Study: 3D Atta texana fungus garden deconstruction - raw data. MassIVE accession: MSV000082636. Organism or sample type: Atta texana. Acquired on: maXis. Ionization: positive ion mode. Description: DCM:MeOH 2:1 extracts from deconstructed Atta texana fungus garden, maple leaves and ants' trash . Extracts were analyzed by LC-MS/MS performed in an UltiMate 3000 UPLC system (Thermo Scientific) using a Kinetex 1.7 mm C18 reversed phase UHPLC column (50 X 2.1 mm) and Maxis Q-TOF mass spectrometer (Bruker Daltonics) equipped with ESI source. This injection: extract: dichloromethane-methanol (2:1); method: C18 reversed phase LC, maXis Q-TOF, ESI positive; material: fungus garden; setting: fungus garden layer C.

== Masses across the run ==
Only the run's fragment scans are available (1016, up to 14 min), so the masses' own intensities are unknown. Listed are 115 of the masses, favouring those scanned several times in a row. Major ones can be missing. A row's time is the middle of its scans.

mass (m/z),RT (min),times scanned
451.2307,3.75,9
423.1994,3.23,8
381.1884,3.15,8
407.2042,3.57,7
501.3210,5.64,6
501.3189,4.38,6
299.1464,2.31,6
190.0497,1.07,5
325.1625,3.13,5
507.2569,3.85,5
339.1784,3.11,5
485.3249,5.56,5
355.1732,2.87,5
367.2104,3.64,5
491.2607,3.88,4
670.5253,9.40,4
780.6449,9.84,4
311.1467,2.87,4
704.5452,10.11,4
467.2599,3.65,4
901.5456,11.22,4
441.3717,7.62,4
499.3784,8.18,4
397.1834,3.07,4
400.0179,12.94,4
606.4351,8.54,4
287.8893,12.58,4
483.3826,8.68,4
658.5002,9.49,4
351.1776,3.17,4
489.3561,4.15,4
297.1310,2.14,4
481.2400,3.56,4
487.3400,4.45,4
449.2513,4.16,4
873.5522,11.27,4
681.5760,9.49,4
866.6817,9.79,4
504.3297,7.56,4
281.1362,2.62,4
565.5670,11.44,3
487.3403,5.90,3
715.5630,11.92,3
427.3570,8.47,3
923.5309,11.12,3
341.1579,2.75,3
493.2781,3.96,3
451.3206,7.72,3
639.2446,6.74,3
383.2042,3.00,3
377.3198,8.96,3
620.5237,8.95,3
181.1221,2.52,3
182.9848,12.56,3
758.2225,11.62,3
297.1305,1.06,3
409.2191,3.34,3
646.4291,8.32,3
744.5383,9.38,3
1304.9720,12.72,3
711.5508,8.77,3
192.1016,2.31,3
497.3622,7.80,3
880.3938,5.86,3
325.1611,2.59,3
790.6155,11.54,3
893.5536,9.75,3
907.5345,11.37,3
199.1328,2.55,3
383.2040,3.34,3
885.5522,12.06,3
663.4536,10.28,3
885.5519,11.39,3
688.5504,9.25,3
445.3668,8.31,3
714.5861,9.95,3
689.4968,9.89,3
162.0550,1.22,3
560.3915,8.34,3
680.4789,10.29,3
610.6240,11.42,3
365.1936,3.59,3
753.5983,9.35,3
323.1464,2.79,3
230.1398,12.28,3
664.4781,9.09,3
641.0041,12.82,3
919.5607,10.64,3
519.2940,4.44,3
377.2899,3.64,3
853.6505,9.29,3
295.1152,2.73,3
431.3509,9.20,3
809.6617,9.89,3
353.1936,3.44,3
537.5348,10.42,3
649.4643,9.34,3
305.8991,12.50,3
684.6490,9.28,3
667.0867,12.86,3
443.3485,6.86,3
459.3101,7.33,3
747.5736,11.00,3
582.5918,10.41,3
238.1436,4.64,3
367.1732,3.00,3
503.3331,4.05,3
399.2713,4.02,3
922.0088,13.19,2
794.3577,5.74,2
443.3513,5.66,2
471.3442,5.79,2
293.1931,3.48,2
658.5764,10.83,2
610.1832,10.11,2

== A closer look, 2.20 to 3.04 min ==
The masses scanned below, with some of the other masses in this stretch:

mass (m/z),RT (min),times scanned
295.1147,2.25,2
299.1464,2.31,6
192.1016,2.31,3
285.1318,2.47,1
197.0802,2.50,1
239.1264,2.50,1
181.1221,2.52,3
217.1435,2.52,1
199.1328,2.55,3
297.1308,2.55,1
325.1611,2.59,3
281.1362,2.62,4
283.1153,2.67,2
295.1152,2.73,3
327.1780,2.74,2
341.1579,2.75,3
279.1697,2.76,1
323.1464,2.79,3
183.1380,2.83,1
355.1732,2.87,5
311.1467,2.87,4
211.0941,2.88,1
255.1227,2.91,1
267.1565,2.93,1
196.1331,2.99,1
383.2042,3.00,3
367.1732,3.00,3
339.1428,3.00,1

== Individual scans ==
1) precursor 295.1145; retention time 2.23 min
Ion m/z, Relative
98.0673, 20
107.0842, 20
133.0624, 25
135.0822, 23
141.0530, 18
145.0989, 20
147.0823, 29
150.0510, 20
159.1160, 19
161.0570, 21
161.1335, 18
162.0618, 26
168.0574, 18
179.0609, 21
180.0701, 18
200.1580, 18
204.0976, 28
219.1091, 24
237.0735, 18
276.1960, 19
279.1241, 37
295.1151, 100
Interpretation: Tentative composition C13H20NaO6+. A better scan would help confirm this. Some main peaks are unassigned, so the spectrum may be mixed.

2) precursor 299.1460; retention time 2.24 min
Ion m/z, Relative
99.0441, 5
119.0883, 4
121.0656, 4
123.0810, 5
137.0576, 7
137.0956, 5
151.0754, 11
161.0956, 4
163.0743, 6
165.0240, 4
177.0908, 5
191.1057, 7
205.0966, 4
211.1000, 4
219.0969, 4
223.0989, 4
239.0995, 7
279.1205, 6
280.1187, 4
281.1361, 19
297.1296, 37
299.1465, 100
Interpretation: Tentative composition C13H24NaO6+. Estimated probability 0.58.
Annotated peaks:
  99.0441 C5H7O2+
  121.0656 C8H9O+
  123.0810 C8H11O+
  137.0576 C6H10NaO2+
  137.0956 C9H13O+
  151.0754 C9H11O2+
  161.0956 C11H13O+
  163.0743 C10H11O2+
  177.0908 C11H13O2+
  191.1057 C12H15O2+
  281.1361 C13H22NaO5+ (loss of H2O)
  299.1465 precursor

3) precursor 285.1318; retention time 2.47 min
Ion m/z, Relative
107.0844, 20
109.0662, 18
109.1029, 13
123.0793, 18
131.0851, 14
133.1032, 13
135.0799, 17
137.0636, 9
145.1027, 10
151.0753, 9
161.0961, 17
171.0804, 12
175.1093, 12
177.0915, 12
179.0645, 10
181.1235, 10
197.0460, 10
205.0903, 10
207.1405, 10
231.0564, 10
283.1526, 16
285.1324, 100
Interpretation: Tentative composition C14H21O6+. A better scan would help confirm this.

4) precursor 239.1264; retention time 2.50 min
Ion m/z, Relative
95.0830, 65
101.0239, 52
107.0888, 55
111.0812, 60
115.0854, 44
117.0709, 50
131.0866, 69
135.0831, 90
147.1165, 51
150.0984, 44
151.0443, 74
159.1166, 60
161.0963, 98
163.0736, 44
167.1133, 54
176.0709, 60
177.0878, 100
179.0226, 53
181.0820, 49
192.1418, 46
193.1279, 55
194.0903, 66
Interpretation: Tentative composition C11H20NaO4+. Another ion of the same compound would help confirm this. Some main peaks are unassigned, so the spectrum may be mixed.

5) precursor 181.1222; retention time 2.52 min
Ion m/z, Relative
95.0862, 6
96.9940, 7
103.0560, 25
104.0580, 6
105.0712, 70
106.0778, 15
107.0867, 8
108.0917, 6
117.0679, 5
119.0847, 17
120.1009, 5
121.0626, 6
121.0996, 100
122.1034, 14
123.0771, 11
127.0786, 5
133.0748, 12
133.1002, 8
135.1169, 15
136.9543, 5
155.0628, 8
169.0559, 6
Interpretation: Ion formula C11H17O2+; adduct and structure open. A better scan would help confirm this. Some main peaks are unassigned, so the spectrum may be mixed.

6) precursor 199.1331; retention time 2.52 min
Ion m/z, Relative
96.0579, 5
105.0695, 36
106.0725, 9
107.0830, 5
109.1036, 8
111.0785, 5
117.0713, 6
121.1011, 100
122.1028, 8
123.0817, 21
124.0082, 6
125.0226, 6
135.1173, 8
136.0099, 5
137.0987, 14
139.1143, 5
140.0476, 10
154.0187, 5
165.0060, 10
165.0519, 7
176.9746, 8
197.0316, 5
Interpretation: Tentative composition C11H19O3+. Estimated probability 0.89.
Annotated peaks:
  105.0695 C8H9+
  121.1011 C9H13+ (loss of C2H6O3)
  135.1173 C10H15+ (loss of CH2O2 + H2O)

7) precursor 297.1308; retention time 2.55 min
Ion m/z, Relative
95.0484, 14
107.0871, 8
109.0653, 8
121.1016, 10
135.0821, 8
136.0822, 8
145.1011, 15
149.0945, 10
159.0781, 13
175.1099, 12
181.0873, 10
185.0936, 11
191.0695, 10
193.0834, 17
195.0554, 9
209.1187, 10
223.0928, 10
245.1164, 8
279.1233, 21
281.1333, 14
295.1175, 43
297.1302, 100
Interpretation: Fragments with one fitting formula: 145.1011 C11H13+, 121.1016 C9H13+, 109.0653 C7H9O+.

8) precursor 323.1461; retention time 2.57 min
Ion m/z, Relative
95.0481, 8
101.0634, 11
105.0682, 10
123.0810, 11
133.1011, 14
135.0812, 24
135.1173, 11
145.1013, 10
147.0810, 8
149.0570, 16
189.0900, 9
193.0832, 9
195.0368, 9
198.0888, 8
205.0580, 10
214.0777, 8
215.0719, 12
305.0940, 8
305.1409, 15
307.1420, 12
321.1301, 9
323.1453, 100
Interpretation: Tentative composition C15H24NaO6+.

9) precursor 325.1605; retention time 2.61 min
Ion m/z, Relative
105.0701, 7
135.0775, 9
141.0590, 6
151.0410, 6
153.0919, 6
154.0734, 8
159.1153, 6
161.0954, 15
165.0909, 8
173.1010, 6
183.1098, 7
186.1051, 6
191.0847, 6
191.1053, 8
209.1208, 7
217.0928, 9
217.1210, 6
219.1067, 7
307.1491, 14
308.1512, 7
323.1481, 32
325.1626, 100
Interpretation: Tentative composition C15H26NaO6+. A better scan would help confirm this.

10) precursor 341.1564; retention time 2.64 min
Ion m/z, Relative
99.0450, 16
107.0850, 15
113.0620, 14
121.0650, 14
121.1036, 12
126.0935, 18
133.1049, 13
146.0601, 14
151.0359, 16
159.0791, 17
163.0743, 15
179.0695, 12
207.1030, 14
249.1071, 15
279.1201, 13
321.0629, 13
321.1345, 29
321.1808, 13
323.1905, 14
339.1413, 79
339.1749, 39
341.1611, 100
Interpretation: Fragments with one fitting formula: 121.0650 C8H9O+, 107.0850 C8H11+.

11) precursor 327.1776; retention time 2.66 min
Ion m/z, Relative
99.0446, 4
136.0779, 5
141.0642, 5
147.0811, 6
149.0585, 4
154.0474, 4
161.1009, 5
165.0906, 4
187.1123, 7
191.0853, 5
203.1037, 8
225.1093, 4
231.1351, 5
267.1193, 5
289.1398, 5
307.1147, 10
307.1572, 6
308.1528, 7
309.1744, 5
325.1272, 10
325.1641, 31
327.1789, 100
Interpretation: Tentative composition C16H24N4NaO2+. A better scan would help confirm this.

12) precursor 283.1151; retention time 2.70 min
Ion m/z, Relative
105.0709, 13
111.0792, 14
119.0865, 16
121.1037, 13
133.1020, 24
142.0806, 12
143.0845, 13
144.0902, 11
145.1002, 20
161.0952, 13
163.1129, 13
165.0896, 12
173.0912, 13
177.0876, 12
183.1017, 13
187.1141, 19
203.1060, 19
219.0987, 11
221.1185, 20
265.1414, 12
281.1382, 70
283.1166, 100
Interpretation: Tentative composition C12H20NaO6+. Another ion of the same compound would help confirm this.

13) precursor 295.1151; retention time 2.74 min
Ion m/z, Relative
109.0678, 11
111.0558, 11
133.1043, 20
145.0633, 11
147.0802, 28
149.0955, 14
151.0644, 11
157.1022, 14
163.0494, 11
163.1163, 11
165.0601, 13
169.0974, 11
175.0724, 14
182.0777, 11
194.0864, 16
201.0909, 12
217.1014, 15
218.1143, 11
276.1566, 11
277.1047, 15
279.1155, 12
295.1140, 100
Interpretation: Tentative composition C13H20NaO6+.

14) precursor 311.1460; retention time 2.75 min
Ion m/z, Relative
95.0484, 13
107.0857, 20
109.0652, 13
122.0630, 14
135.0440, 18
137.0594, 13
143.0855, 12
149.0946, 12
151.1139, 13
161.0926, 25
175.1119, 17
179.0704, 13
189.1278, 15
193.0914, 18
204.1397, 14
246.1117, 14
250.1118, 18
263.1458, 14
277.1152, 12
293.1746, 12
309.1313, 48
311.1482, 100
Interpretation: Tentative composition C14H24NaO6+. A better scan would help confirm this.

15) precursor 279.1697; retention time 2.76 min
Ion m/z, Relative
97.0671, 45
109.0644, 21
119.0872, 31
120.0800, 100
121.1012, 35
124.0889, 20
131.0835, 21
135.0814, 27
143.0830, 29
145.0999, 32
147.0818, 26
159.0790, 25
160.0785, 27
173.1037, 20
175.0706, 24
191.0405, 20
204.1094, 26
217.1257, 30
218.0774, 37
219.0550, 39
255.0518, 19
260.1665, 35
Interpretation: C15H23N2O3+; most likely C15H22N2O3 as [M+H]+. No structure assigned. Some main peaks are unassigned, so the spectrum may be mixed.

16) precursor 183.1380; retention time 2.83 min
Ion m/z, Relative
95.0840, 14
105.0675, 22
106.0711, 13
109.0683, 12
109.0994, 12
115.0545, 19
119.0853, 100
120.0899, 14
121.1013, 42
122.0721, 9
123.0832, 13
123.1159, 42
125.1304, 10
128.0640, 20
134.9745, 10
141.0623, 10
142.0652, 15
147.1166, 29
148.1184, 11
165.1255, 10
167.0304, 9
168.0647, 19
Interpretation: C11H19O2+; most likely C11H18O2 as [M+H]+. No structure assigned. A better scan would help confirm this. Estimated probability 0.72.
Annotated peaks:
  119.0853 C9H11+
  121.1013 C9H13+ (loss of C2H6O2)
  123.1159 C9H15+ (loss of C2H4O2)
  147.1166 C11H15+ (loss of 2 H2O)
Chance of each structure for C11H18O2 [M+H]+:
  6-(3-hexenyl)tetrahydro-2H-pyran-2-one, CCC=CCCC1CCCC(=O)O1, p=22%
  4,7-dimethyl-3,4,4a,5,6,7,8,8a-octahydrochromen-2-one, CC1CCC2C(C)CC(=O)OC2C1, p=5%
  other, p=73%

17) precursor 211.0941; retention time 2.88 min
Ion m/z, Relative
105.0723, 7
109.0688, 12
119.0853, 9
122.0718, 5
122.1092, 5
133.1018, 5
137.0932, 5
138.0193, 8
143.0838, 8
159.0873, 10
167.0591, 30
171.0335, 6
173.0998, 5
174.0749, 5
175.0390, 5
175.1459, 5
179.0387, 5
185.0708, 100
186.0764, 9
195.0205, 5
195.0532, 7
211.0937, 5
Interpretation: Tentative composition C9H16NaO4+. A better scan would help confirm this. Some main peaks are unassigned, so the spectrum may be mixed.

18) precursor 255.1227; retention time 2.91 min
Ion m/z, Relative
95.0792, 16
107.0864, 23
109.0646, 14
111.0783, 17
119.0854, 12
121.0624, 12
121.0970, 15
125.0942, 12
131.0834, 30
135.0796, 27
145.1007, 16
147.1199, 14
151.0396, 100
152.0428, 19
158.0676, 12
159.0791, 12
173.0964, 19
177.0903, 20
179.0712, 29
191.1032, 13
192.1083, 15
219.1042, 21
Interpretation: Tentative composition C13H19O5+.

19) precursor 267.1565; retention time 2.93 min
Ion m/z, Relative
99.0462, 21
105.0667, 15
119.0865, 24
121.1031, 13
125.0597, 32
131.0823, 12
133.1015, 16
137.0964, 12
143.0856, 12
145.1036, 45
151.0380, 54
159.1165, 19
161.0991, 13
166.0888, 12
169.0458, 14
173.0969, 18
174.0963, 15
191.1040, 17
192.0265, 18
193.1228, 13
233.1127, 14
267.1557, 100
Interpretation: Not annotated.

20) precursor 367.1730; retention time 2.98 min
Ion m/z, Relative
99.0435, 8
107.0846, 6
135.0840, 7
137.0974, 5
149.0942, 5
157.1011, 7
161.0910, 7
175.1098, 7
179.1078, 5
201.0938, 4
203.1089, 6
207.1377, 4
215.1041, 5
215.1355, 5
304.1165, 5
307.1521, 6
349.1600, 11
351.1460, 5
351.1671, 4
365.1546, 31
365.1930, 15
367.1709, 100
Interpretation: Losses from the precursor: C2H4O2 to 307.1521. Fragments with one fitting formula: 157.1011 C12H13+, 107.0846 C8H11+.

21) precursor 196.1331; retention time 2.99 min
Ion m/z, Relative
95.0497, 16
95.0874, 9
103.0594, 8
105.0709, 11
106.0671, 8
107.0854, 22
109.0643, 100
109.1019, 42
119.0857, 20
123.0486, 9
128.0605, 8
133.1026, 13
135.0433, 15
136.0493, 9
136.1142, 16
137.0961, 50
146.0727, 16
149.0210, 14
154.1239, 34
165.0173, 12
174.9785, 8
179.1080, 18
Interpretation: Ion formula C11H18NO2+; adduct and structure open. A better scan would help confirm this. Estimated probability 0.97.
Annotated peaks:
  95.0497 C6H7O+
  107.0854 C8H11+ (loss of C3H7NO2)
  109.0643 C7H9O+ (loss of C4H9NO)
  109.1019 C8H13+ (loss of C3H5NO2)
  119.0857 C9H11+ (loss of C2H7NO2)
  137.0961 C9H13O+ (loss of C2H5NO)
  146.0727 C10H10O+•

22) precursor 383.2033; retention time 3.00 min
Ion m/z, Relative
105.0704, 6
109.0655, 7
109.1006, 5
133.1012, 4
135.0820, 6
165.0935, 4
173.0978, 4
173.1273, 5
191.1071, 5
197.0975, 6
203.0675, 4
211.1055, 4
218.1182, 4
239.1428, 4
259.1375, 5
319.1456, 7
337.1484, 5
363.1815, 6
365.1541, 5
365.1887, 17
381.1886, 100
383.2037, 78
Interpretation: Tentative composition C24H31O2S+.

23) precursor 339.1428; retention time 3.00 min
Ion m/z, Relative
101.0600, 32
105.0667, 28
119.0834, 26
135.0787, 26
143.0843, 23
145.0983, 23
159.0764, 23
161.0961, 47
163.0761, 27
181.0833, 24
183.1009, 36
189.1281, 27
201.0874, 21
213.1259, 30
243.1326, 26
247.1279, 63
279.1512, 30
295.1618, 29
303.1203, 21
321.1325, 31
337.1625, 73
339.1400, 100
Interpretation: Losses from the precursor: H2O to 321.1325. Fragments with one fitting formula: 159.0764 C6H11N2O3+, 101.0600 C5H9O2+.

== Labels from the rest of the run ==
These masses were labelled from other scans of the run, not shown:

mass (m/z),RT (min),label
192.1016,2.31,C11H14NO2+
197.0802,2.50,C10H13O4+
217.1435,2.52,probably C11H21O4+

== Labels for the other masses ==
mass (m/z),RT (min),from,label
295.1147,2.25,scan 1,tentatively C13H20NaO6+ (the spectrum may be mixed)
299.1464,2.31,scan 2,tentatively C13H24NaO6+
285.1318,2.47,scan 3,tentatively C14H21O6+
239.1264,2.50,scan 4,tentatively C11H20NaO4+ (the spectrum may be mixed)
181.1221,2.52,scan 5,probably C11H17O2+ (the spectrum may be mixed)
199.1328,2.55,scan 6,tentatively C11H19O3+
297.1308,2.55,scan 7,unknown
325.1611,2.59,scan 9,tentatively C15H26NaO6+
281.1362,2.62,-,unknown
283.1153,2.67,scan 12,tentatively C12H20NaO6+
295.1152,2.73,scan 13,tentatively C13H20NaO6+
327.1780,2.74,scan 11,tentatively C16H24N4NaO2+
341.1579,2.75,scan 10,unknown
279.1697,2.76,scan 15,probably C15H22N2O3 [M+H]+ (the spectrum may be mixed)
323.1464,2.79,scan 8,tentatively C15H24NaO6+
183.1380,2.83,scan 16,probably C11H18O2 [M+H]+
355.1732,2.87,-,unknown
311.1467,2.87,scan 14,tentatively C14H24NaO6+
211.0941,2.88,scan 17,tentatively C9H16NaO4+ (the spectrum may be mixed)
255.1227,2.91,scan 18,tentatively C13H19O5+
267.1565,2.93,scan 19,unknown
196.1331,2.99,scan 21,probably C11H18NO2+
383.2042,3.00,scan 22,tentatively C24H31O2S+
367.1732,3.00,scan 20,unknown
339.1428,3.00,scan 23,unknown